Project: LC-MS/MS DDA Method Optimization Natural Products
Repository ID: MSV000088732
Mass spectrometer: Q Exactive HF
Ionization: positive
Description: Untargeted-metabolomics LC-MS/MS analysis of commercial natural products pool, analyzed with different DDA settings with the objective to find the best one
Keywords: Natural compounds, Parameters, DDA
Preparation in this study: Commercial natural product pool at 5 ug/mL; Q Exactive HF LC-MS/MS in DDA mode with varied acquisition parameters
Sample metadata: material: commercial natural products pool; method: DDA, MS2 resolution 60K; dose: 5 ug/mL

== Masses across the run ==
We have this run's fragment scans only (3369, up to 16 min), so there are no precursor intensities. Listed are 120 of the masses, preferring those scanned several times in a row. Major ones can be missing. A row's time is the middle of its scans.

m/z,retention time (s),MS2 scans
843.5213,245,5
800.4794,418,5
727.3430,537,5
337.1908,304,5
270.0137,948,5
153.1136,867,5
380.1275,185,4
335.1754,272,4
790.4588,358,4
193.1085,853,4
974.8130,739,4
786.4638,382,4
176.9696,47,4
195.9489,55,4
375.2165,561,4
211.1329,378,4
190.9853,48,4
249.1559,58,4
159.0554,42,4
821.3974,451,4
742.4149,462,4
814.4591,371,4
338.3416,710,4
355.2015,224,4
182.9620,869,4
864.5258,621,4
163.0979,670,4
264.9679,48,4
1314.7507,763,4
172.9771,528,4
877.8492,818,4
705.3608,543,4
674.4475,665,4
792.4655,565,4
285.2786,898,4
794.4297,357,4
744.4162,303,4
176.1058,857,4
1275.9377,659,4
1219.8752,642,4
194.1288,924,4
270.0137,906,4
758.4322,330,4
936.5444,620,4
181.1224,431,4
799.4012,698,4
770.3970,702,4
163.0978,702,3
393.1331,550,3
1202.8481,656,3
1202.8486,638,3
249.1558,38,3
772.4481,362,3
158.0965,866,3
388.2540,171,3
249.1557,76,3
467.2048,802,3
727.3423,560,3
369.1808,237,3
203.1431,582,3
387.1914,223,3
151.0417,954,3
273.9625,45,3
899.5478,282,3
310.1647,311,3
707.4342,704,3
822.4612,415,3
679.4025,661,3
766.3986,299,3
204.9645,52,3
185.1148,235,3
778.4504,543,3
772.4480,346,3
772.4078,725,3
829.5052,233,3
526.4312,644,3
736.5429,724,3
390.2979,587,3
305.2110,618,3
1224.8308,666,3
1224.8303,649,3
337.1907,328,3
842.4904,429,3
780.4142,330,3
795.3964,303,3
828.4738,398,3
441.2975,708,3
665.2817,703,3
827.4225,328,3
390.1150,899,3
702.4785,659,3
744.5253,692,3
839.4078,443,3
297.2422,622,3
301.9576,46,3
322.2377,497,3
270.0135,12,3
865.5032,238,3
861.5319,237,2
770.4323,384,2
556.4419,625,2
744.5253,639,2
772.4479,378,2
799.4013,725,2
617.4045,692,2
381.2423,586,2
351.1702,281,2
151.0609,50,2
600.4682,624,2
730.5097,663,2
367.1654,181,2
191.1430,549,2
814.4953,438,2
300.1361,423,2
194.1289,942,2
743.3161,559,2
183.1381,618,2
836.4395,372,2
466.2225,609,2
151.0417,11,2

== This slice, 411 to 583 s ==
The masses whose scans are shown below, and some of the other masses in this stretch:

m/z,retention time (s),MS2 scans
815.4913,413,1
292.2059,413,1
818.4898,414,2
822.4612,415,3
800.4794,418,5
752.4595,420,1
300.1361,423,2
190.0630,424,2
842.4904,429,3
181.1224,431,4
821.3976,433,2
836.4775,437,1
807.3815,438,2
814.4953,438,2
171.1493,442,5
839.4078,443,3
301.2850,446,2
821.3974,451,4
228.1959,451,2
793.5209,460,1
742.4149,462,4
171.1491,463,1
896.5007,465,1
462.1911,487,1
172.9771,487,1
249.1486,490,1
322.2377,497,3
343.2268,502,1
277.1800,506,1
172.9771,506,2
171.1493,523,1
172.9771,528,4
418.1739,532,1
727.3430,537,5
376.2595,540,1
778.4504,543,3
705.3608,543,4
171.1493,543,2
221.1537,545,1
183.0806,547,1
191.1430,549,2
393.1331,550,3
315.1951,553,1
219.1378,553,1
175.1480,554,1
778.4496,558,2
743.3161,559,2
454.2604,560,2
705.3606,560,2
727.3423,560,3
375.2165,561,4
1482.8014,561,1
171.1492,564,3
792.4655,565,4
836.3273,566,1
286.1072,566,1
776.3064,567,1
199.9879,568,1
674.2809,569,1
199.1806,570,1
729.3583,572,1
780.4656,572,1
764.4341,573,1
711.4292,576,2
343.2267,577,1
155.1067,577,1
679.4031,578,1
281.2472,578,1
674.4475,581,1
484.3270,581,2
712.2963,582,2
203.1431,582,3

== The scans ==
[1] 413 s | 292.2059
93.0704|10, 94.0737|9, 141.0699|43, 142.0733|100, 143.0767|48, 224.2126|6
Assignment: Composition C21H26N+; not identified further. A better scan would help confirm this. Much of the strong signal is not assigned to this ion.

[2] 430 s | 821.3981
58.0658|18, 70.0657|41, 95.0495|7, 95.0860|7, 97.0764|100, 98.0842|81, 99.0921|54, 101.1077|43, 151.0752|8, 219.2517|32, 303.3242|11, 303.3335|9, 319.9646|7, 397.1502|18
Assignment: [M+H]+ of C43H56N4O12; best candidate, uncertain: COC1C=COC2(C)Oc3c(C)c(O)c4c(c3C2=O)C(=O)C(C=NN2CCN(C)CC2)=C(NC(=O)C(C)=CC=CC(C)C(O)C(C)C(O)C(C)C(OC(C)=O)C1C)C4=O.
Peaks:
  m/z 58.0658 C3H8N+
  m/z 70.0657 C4H8N+
  m/z 95.0495 C6H7O+
  m/z 95.0860 C7H11+
  m/z 97.0764 C5H9N2+
  m/z 99.0921 C5H11N2+
  m/z 101.1077 C5H13N2+
  m/z 151.0752 C9H11O2+
Chance of each structure for C43H56N4O12 [M+H]+:
  COC1C=COC2(C)Oc3c(C)c(O)c4c(c3C2=O)C(=O)C(C=NN2CCN(C)CC2)=C(NC(=O)C(C)=CC=CC(C)C(O)C(C)C(O)C(C)C(OC(C)=O)C1C)C4=O 0.61
  none of these 0.39

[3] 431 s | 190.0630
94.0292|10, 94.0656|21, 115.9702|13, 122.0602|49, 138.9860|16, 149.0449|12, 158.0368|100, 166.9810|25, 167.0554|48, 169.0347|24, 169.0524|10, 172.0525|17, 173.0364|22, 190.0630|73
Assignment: Composition C8H13ClNO2+; not identified further. A better scan would help confirm this.
Peaks:
  m/z 94.0292 C5H4NO+
  m/z 94.0656 C6H8N+ (C2H5ClO2 lost)
  m/z 122.0602 C7H8NO+
  m/z 158.0368 C7H9ClNO+ (CH4O lost)
  m/z 172.0525 C8H11ClNO+ (H2O lost)
  m/z 173.0364 C8H10ClO2+ (NH3 lost)
  m/z 190.0630 precursor

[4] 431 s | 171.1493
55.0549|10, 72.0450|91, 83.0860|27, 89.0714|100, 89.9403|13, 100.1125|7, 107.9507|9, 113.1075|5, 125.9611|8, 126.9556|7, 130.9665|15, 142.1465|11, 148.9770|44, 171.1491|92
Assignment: Ion C9H19N2O+, likely [M+H]+ of C9H18N2O; structure open.
Peaks:
  m/z 55.0549 C4H7+
  m/z 72.0450 C3H6NO+ (C6H13N lost)
  m/z 83.0860 C6H11+ (C3H8N2O lost)
  m/z 89.0714 C3H9N2O+ (C6H10 lost)
  m/z 100.1125 C6H14N+ (C3H5NO lost)
  m/z 113.1075 C6H13N2+ (C3H6O lost)
  m/z 171.1491 precursor
Chance of each structure for C9H18N2O [M+H]+:
  3-Cyclohexyl-1,1-dimethylurea, CN(C)C(=O)NC1CCCCC1 0.49
  none of these 0.51

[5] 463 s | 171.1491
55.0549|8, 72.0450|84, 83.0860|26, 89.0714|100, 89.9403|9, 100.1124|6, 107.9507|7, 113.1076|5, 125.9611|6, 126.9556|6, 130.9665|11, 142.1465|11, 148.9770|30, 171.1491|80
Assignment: Ion C9H19N2O+, likely [M+H]+ of C9H18N2O; structure open.
Peaks:
  m/z 55.0549 C4H7+
  m/z 72.0450 C3H6NO+ (C6H13N lost)
  m/z 83.0860 C6H11+ (C3H8N2O lost)
  m/z 89.0714 C3H9N2O+ (C6H10 lost)
  m/z 100.1124 C6H14N+ (C3H5NO lost)
  m/z 113.1076 C6H13N2+ (C3H6O lost)
  m/z 171.1491 precursor
Chance of each structure for C9H18N2O [M+H]+:
  3-Cyclohexyl-1,1-dimethylurea, CN(C)C(=O)NC1CCCCC1 0.37
  none of these 0.63

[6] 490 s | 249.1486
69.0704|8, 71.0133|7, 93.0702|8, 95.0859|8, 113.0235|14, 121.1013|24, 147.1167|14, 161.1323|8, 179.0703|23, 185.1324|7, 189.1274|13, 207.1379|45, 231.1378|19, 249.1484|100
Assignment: Composition C15H21O3+; not identified further.
Peaks:
  m/z 69.0704 C5H9+
  m/z 71.0133 C3H3O2+
  m/z 93.0702 C7H9+
  m/z 95.0859 C7H11+
  m/z 113.0235 C5H5O3+
  m/z 121.1013 C9H13+
  m/z 147.1167 C11H15+
  m/z 161.1323 C12H17+ (C3H4O3 lost)
  m/z 179.0703 C10H11O3+ (C5H10 lost)
  m/z 185.1324 C14H17+ (CH2O2 + H2O lost)
  m/z 189.1274 C13H17O+ (C2H4O2 lost)
  m/z 207.1379 C13H19O2+ (C2H2O lost)
  m/z 231.1378 C15H19O2+ (H2O lost)
  m/z 249.1484 precursor

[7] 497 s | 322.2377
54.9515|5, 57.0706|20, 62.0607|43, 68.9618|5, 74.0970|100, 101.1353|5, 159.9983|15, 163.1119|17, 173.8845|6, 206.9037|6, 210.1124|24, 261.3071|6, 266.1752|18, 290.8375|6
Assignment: Ion C19H32NO3+, likely [M+H]+ of C19H31NO3; structure open.
Peaks:
  m/z 57.0706 C4H9+
  m/z 62.0607 C2H8NO+
  m/z 74.0970 C4H12N+
  m/z 163.1119 C11H15O+
  m/z 210.1124 C11H16NO3+
  m/z 266.1752 C15H24NO3+ (C4H8 lost)
Chance of each structure for C19H31NO3 [M+H]+:
  CC(C)(C)c1cc(CCC(=O)NCCO)cc(C(C)(C)C)c1O 0.38
  CC(C)(C)c1cc(CCC(=O)OCCN)cc(C(C)(C)C)c1O (in silico) 0.08
  none of these 0.54

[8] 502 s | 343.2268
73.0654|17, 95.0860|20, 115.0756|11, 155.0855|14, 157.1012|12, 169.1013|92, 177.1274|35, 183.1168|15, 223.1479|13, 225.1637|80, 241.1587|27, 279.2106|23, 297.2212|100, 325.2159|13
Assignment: Composition C22H31O3+; not identified further.
Peaks:
  m/z 73.0654 C4H9O+
  m/z 95.0860 C7H11+
  m/z 115.0756 C6H11O2+
  m/z 155.0855 C12H11+
  m/z 157.1012 C12H13+
  m/z 169.1013 C13H13+
  m/z 177.1274 C12H17O+
  m/z 183.1168 C14H15+
  m/z 223.1479 C17H19+
  m/z 225.1637 C17H21+
  m/z 241.1587 C17H21O+
  m/z 279.2106 C21H27+ (CH2O2 + H2O lost)
  m/z 297.2212 C21H29O+ (CH2O2 lost)
  m/z 325.2159 C22H29O2+ (H2O lost)

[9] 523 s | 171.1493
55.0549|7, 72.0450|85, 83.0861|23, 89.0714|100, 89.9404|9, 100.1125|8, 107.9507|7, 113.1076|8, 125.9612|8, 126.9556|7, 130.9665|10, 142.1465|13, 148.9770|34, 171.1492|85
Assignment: Ion C9H19N2O+, likely [M+H]+ of C9H18N2O; structure open.
Peaks:
  m/z 55.0549 C4H7+
  m/z 72.0450 C3H6NO+ (C6H13N lost)
  m/z 83.0861 C6H11+ (C3H8N2O lost)
  m/z 89.0714 C3H9N2O+ (C6H10 lost)
  m/z 100.1125 C6H14N+ (C3H5NO lost)
  m/z 113.1076 C6H13N2+ (C3H6O lost)
  m/z 171.1492 precursor
Chance of each structure for C9H18N2O [M+H]+:
  3-Cyclohexyl-1,1-dimethylurea, CN(C)C(=O)NC1CCCCC1 0.28
  none of these 0.72

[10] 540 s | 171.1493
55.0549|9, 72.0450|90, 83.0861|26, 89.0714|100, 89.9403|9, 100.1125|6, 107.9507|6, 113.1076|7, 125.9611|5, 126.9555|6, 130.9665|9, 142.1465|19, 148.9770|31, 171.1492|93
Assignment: Ion C9H19N2O+, likely [M+H]+ of C9H18N2O; structure open.
Peaks:
  m/z 55.0549 C4H7+
  m/z 72.0450 C3H6NO+ (C6H13N lost)
  m/z 83.0861 C6H11+ (C3H8N2O lost)
  m/z 89.0714 C3H9N2O+ (C6H10 lost)
  m/z 100.1125 C6H14N+ (C3H5NO lost)
  m/z 113.1076 C6H13N2+ (C3H6O lost)
  m/z 171.1492 precursor
Chance of each structure for C9H18N2O [M+H]+:
  3-Cyclohexyl-1,1-dimethylurea, CN(C)C(=O)NC1CCCCC1 0.37
  none of these 0.63

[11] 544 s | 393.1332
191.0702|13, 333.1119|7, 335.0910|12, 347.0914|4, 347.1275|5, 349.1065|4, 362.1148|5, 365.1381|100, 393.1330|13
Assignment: [M+H-H2O]+, C23H22O7, COc1cc2c(cc1OC)C1(O)C(=O)c3ccc4c(c3OC1CO2)C=CC(C)(C)O4, Tephrosin [level 2] The isomer [IIN-based: Match] (C=C(C)C1Cc2c(ccc3c2OC2COc4cc(OC)c(OC)cc4C2(O)C3=O)O1) fits about as well.
Peaks:
  m/z 191.0702 C11H11O3+
  m/z 333.1119 C21H17O4+ (C2H4O2 lost)
  m/z 335.0910 C20H15O5+ (C3H6O lost)
  m/z 347.0914 C21H15O5+ (C2H6O lost)
  m/z 347.1275 C22H19O4+ (CH2O2 lost)
  m/z 349.1065 C21H17O5+ (C2H4O lost)
  m/z 365.1381 C22H21O5+ (CO lost)
  m/z 393.1330 precursor

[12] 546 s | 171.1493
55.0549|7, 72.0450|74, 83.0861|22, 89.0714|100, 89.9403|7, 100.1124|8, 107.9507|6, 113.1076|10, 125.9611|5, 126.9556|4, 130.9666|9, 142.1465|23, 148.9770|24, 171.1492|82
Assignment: Ion C9H19N2O+, likely [M+H]+ of C9H18N2O; structure open.
Peaks:
  m/z 55.0549 C4H7+
  m/z 72.0450 C3H6NO+ (C6H13N lost)
  m/z 83.0861 C6H11+ (C3H8N2O lost)
  m/z 89.0714 C3H9N2O+ (C6H10 lost)
  m/z 100.1124 C6H14N+ (C3H5NO lost)
  m/z 113.1076 C6H13N2+ (C3H6O lost)
  m/z 171.1492 precursor
Chance of each structure for C9H18N2O [M+H]+:
  3-Cyclohexyl-1,1-dimethylurea, CN(C)C(=O)NC1CCCCC1 0.28
  none of these 0.72

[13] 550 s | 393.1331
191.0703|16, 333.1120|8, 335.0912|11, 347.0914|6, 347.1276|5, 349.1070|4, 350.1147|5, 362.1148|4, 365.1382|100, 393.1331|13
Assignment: Level 2: Tephrosin | C23H22O7 | [M+H-H2O]+ | COc1cc2c(cc1OC)C1(O)C(=O)c3ccc4c(c3OC1CO2)C=CC(C)(C)O4 Could also be Sarcolobine (COc1cc2c(cc1OC)C1(O)C(=O)c3ccc4c(c3OC1CO2)C1C(O4)C1(C)C).
Peaks:
  m/z 191.0703 C11H11O3+
  m/z 333.1120 C21H17O4+ (C2H4O2 lost)
  m/z 335.0912 C20H15O5+ (C3H6O lost)
  m/z 347.0914 C21H15O5+ (C2H6O lost)
  m/z 347.1276 C22H19O4+ (CH2O2 lost)
  m/z 349.1070 C21H17O5+ (C2H4O lost)
  m/z 365.1382 C22H21O5+ (CO lost)
  m/z 393.1331 precursor

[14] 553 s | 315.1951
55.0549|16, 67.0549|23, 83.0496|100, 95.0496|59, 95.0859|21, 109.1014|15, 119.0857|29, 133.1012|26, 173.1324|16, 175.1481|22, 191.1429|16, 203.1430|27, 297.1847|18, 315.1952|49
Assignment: Composition C20H27O3+; not identified further.
Peaks:
  m/z 55.0549 C4H7+
  m/z 67.0549 C5H7+
  m/z 83.0496 C5H7O+
  m/z 95.0496 C6H7O+
  m/z 95.0859 C7H11+
  m/z 109.1014 C8H13+
  m/z 119.0857 C9H11+
  m/z 133.1012 C10H13+
  m/z 173.1324 C13H17+
  m/z 175.1481 C13H19+
  m/z 191.1429 C13H19O+
  m/z 203.1430 C14H19O+
  m/z 297.1847 C20H25O2+ (H2O lost)
  m/z 315.1952 precursor

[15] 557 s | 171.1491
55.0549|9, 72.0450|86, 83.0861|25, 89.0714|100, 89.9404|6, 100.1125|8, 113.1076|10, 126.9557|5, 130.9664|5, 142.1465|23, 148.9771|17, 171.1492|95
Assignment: Ion C9H19N2O+, likely [M+H]+ of C9H18N2O; structure open.
Peaks:
  m/z 55.0549 C4H7+
  m/z 72.0450 C3H6NO+ (C6H13N lost)
  m/z 83.0861 C6H11+ (C3H8N2O lost)
  m/z 89.0714 C3H9N2O+ (C6H10 lost)
  m/z 100.1125 C6H14N+ (C3H5NO lost)
  m/z 113.1076 C6H13N2+ (C3H6O lost)
  m/z 171.1492 precursor
Chance of each structure for C9H18N2O [M+H]+:
  3-Cyclohexyl-1,1-dimethylurea, CN(C)C(=O)NC1CCCCC1 0.36
  none of these 0.64

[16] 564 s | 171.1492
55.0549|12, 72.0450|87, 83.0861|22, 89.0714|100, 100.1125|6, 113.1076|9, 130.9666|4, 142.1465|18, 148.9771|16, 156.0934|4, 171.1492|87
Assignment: Ion C9H19N2O+, likely [M+H]+ of C9H18N2O; structure open.
Peaks:
  m/z 55.0549 C4H7+
  m/z 72.0450 C3H6NO+ (C6H13N lost)
  m/z 83.0861 C6H11+ (C3H8N2O lost)
  m/z 89.0714 C3H9N2O+ (C6H10 lost)
  m/z 100.1125 C6H14N+ (C3H5NO lost)
  m/z 113.1076 C6H13N2+ (C3H6O lost)
  m/z 171.1492 precursor
Chance of each structure for C9H18N2O [M+H]+:
  3-Cyclohexyl-1,1-dimethylurea, CN(C)C(=O)NC1CCCCC1 0.37
  none of these 0.63

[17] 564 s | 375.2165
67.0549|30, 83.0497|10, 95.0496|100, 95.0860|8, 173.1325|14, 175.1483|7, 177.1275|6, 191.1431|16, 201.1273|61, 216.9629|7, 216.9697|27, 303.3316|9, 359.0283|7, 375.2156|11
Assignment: Composition C22H31O5+; not identified further. Class: Prenol lipids.
Peaks:
  m/z 67.0549 C5H7+
  m/z 83.0497 C5H7O+
  m/z 95.0496 C6H7O+
  m/z 95.0860 C7H11+
  m/z 173.1325 C13H17+
  m/z 175.1483 C13H19+
  m/z 177.1275 C12H17O+
  m/z 191.1431 C13H19O+
  m/z 201.1273 C14H17O+
  m/z 375.2156 precursor

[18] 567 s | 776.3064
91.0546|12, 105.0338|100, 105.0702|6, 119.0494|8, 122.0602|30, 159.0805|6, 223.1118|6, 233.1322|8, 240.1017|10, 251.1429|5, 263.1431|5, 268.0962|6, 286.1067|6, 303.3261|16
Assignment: Best ion formula, uncertain: C45H46NO11+.
Peaks:
  m/z 91.0546 C7H7+
  m/z 105.0338 C7H5O+
  m/z 105.0702 C8H9+
  m/z 119.0494 C8H7O+
  m/z 122.0602 C7H8NO+
  m/z 159.0805 C11H11O+
  m/z 223.1118 C16H15O+
  m/z 233.1322 C18H17+
  m/z 240.1017 C15H14NO2+
  m/z 251.1429 C18H19O+
  m/z 263.1431 C19H19O+
  m/z 268.0962 C16H14NO3+

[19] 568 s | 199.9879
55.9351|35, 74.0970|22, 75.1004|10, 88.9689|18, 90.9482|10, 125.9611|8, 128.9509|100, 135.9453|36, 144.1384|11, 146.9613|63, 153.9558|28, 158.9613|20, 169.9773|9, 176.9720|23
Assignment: Likely inorganic or metal-containing ion.

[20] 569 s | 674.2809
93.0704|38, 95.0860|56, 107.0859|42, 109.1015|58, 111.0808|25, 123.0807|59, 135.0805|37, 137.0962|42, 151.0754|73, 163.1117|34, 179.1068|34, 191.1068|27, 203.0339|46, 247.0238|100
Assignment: Fragments with one fitting formula: 163.1117 C11H15O+, 137.0962 C9H13O+, 135.0805 C9H11O+, 123.0807 C8H11O+, 111.0808 C7H11O+, 109.1015 C8H13+, 107.0859 C8H11+, 95.0860 C7H11+, 93.0704 C7H9+. Formula candidates: C34H44NO13+, score 0.50.

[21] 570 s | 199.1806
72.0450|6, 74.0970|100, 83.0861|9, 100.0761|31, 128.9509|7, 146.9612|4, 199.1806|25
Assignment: Ion C11H23N2O+, likely [M+H]+ of C11H22N2O; structure open.
Peaks:
  m/z 72.0450 C3H6NO+
  m/z 74.0970 C4H12N+
  m/z 83.0861 C6H11+
  m/z 100.0761 C5H10NO+ (C6H13N lost)
  m/z 199.1806 precursor
Chance of each structure for C11H22N2O [M+H]+:
  3-cyclohexyl-1,1-diethylurea, CCN(CC)C(=O)NC1CCCCC1 0.20
  none of these 0.80

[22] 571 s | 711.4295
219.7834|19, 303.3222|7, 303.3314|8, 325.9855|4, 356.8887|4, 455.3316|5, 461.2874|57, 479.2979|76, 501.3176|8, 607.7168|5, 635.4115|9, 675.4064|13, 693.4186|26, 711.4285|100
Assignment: Ion C36H64NaO12+, likely [M+Na]+ of C36H64O12; structure open.
Peaks:
  m/z 461.2874 C25H42NaO6+
  m/z 479.2979 C25H44NaO7+
  m/z 693.4186 C36H62NaO11+ (H2O lost)
  m/z 711.4285 precursor
Chance of each structure for C36H64O12 [M+Na]+:
  COC(C(C)C(=O)O)C(C)C1OC2(CCC(C)(C3CCC(C(C)O)(C4OC(C(O)C(C)CC(C)C(O)CO)CC4C)O3)O2)CC(O)C1C 0.09
  CCC1(C2OC(C(O)C(C)CC(C)C(O)CO)CC2CO)CCC(C2(C)CCC3(CC(O)C(C)C(C(C)C(OC)C(C)C(=O)O)O3)O2)O1 0.07
  none of these 0.84

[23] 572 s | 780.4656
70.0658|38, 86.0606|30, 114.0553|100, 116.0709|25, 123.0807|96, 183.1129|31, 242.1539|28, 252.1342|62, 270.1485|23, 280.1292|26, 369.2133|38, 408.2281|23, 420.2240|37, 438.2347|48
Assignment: Fragments with one fitting formula: 123.0807 C8H11O+, 116.0709 C5H10NO2+, 114.0553 C5H8NO2+, 86.0606 C4H8NO+.

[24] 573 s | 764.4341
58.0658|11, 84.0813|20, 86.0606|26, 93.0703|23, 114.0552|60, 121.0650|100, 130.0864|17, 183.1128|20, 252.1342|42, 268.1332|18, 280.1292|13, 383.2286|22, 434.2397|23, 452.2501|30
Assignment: Best ion formula, uncertain: C40H58N7O8+.
Peaks:
  m/z 58.0658 C3H8N+
  m/z 84.0813 C5H10N+
  m/z 86.0606 C4H8NO+
  m/z 93.0703 C7H9+
  m/z 114.0552 C5H8NO2+
  m/z 121.0650 C8H9O+
  m/z 130.0864 C6H12NO2+
  m/z 183.1128 C9H15N2O2+
  m/z 252.1342 C12H18N3O3+
  m/z 268.1332 C17H18NO2+
  m/z 280.1292 C13H18N3O4+
  m/z 383.2286 C18H31N4O5+
  m/z 434.2397 C21H32N5O5+
  m/z 452.2501 C21H34N5O6+

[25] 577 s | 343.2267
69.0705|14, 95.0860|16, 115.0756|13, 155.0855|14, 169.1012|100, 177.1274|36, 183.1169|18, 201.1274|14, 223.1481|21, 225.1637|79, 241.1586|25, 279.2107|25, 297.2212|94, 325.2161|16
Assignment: Composition C22H31O3+; not identified further.
Peaks:
  m/z 69.0705 C5H9+
  m/z 95.0860 C7H11+
  m/z 115.0756 C6H11O2+
  m/z 155.0855 C12H11+
  m/z 169.1012 C13H13+
  m/z 177.1274 C12H17O+
  m/z 183.1169 C14H15+
  m/z 201.1274 C14H17O+
  m/z 223.1481 C17H19+
  m/z 225.1637 C17H21+
  m/z 241.1586 C17H21O+
  m/z 279.2107 C21H27+ (CH2O2 + H2O lost)
  m/z 297.2212 C21H29O+ (CH2O2 lost)
  m/z 325.2161 C22H29O2+ (H2O lost)

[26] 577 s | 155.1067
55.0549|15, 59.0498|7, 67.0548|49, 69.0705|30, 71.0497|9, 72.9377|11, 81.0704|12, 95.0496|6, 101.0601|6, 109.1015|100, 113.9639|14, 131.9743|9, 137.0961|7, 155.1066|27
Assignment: Ion C9H15O2+, likely [M+H]+ of C9H14O2; structure open.
Peaks:
  m/z 55.0549 C4H7+
  m/z 59.0498 C3H7O+ (C6H8O lost)
  m/z 67.0548 C5H7+ (C4H8O2 lost)
  m/z 69.0705 C5H9+ (C4H6O2 lost)
  m/z 71.0497 C4H7O+ (C5H8O lost)
  m/z 81.0704 C6H9+ (C3H6O2 lost)
  m/z 95.0496 C6H7O+ (C3H8O lost)
  m/z 101.0601 C5H9O2+ (C4H6 lost)
  m/z 109.1015 C8H13+ (CH2O2 lost)
  m/z 137.0961 C9H13O+ (H2O lost)
  m/z 155.1066 precursor

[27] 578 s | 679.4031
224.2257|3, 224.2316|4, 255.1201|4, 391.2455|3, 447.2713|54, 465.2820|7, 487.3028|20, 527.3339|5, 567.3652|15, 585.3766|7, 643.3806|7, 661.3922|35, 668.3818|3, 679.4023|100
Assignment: [M+Na]+ of C35H60O11; a weak lead is Monensin B, COC(C(C)C(=O)O)C(C)C1OC2(CCC(C)(C3CCC(C)(C4OC(C5OC(O)(CO)C(C)CC5C)CC4C)O3)O2)CC(O)C1C or something close to it.
Peaks:
  m/z 255.1201 C11H20NaO5+
  m/z 391.2455 C21H36NaO5+
  m/z 447.2713 C24H40NaO6+
  m/z 465.2820 C24H42NaO7+
  m/z 487.3028 C27H44NaO6+
  m/z 527.3339 C30H48NaO6+
  m/z 585.3766 C33H54NaO7+ (C2H6O4 lost)
  m/z 661.3922 C35H58NaO10+ (H2O lost)
  m/z 679.4023 precursor
Chance of each structure for C35H60O11 [M+Na]+:
  Monensin B, COC(C(C)C(=O)O)C(C)C1OC2(CCC(C)(C3CCC(C)(C4OC(C5OC(O)(CO)C(C)CC5C)CC4C)O3)O2)CC(O)C1C 0.25
  none of these 0.75

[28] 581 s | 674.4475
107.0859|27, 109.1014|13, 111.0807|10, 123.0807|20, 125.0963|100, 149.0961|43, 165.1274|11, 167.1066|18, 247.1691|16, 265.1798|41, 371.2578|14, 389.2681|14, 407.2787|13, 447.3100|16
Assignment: Comes out with scan 27, and the two masses fit one molecule, C35H60O11, as [M+Na]+ there and [M+NH4]+ here. [M+NH4]+ of C35H60O11; a weak lead is Monensin B, COC(C(C)C(=O)O)C(C)C1OC2(CCC(C)(C3CCC(C)(C4OC(C5OC(O)(CO)C(C)CC5C)CC4C)O3)O2)CC(O)C1C or something close to it.
Peaks:
  m/z 107.0859 C8H11+
  m/z 109.1014 C8H13+
  m/z 111.0807 C7H11O+
  m/z 123.0807 C8H11O+
  m/z 125.0963 C8H13O+
  m/z 149.0961 C10H13O+
  m/z 165.1274 C11H17O+
  m/z 167.1066 C10H15O2+
  m/z 247.1691 C16H23O2+
  m/z 265.1798 C16H25O3+
  m/z 407.2787 C24H39O5+
Chance of each structure for C35H60O11 [M+NH4]+:
  Monensin B, COC(C(C)C(=O)O)C(C)C1OC2(CCC(C)(C3CCC(C)(C4OC(C5OC(O)(CO)C(C)CC5C)CC4C)O3)O2)CC(O)C1C 0.24
  CCC1(C2OC(C3OC(O)(CO)C(C)CC3C)CC2C)CCC(C2(C)CCC3(CC(O)C(C)C(C(C)C(O)C(C)C(=O)O)O3)O2)O1 0.05
  none of these 0.71

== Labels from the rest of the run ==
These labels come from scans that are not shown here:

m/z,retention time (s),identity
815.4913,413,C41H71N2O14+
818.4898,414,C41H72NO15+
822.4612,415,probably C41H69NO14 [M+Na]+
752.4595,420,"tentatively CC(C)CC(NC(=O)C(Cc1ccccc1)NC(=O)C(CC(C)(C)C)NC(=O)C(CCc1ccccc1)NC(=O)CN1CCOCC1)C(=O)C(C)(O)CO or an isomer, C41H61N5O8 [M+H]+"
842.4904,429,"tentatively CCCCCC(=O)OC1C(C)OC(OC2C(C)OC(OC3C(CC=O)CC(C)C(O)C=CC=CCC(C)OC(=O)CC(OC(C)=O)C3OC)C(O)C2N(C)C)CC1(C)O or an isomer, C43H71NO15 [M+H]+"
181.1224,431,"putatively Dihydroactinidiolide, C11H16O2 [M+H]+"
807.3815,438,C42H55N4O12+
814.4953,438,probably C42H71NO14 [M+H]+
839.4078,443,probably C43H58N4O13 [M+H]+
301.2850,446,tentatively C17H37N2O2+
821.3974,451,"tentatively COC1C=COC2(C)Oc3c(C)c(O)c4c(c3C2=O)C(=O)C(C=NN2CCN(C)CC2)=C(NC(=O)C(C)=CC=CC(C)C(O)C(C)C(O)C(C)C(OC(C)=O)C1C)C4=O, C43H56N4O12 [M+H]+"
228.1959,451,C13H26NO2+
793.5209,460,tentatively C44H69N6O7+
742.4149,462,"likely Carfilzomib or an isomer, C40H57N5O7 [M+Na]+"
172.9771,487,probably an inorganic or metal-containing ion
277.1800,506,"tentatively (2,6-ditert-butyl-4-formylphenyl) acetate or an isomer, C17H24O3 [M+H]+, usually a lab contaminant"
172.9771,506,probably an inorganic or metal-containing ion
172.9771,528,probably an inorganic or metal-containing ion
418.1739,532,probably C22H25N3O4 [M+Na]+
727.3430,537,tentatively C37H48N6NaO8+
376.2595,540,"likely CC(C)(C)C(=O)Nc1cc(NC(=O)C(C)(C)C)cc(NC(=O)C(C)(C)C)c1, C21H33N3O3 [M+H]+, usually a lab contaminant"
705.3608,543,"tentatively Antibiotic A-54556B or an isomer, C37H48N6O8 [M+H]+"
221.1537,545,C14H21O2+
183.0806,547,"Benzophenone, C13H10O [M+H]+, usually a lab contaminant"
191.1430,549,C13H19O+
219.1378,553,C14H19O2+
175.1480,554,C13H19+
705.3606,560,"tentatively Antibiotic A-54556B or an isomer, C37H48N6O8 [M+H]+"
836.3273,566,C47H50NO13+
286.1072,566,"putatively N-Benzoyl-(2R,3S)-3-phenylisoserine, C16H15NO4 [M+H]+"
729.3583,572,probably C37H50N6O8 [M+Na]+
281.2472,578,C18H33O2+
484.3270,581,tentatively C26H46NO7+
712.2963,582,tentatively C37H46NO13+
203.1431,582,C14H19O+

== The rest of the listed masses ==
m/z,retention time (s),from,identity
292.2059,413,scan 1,probably C21H26N+ (the spectrum may be mixed)
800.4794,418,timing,probably [M+H]+ of the molecule that gives 822.4612 (C41H69NO14)
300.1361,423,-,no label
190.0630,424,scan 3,probably C8H13ClNO2+
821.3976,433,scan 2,"tentatively COC1C=COC2(C)Oc3c(C)c(O)c4c(c3C2=O)C(=O)C(C=NN2CCN(C)CC2)=C(NC(=O)C(C)=CC=CC(C)C(O)C(C)C(O)C(C)C(OC(C)=O)C1C)C4=O, C43H56N4O12 [M+H]+"
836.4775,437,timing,probably [M+Na]+ of the molecule that gives 814.4953 (C42H71NO14)
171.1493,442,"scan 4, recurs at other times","probably C9H18N2O [M+H]+ (perhaps background, or a peak's tail)"
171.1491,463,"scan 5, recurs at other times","probably C9H18N2O [M+H]+ (perhaps background, or a peak's tail)"
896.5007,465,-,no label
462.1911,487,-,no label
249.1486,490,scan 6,C15H21O3+
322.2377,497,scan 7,probably C19H31NO3 [M+H]+
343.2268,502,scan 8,C22H31O3+
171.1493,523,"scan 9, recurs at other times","probably C9H18N2O [M+H]+ (perhaps background, or a peak's tail)"
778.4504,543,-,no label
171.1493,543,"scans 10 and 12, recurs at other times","probably C9H18N2O [M+H]+ (perhaps background, or a peak's tail)"
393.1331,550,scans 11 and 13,"putatively Tephrosin or an isomer, C23H22O7 [M+H-H2O]+"
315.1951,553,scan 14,C20H27O3+
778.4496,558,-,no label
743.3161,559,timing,probably [M+K]+ of the molecule that gives 705.3606 (tentatively Antibiotic A-54556B or an isomer)
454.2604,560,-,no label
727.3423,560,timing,probably [M+Na]+ of the molecule that gives 705.3606 (tentatively Antibiotic A-54556B or an isomer)
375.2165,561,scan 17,C22H31O5+
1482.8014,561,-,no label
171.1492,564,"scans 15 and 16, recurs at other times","probably C9H18N2O [M+H]+ (perhaps background, or a peak's tail)"
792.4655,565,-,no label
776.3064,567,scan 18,tentatively C45H46NO11+
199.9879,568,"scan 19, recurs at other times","probably an inorganic or metal-containing ion (perhaps background, or a peak's tail)"
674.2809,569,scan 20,no label
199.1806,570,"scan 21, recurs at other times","probably C11H22N2O [M+H]+ (perhaps background, or a peak's tail)"
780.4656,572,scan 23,no label
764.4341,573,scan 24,tentatively C40H58N7O8+
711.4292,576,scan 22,probably C36H64O12 [M+Na]+
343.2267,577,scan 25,C22H31O3+
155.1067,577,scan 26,probably C9H14O2 [M+H]+
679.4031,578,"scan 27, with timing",probably [M+Na]+ of the molecule that gives 674.4475 (tentatively Monensin B or an isomer)
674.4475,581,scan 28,"tentatively Monensin B or an isomer, C35H60O11 [M+NH4]+"

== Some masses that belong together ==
- At 415 s, 2 masses probably come from one molecule, C41H69NO14: 822.4612 [M+Na]+ and 800.4794 [M+H]+.
- At 438 s, 2 masses probably come from one molecule, C42H71NO14: 814.4953 [M+H]+ and 836.4775 [M+Na]+.
- At 560 s, 3 masses probably come from one molecule, tentatively Antibiotic A-54556B or an isomer (C37H48N6O8): 705.3606 [M+H]+, 727.3423 [M+Na]+ and 743.3161 [M+K]+.
- At 581 s, 2 masses probably come from one molecule, tentatively Monensin B or an isomer (C35H60O11): 674.4475 [M+NH4]+ and 679.4031 [M+Na]+.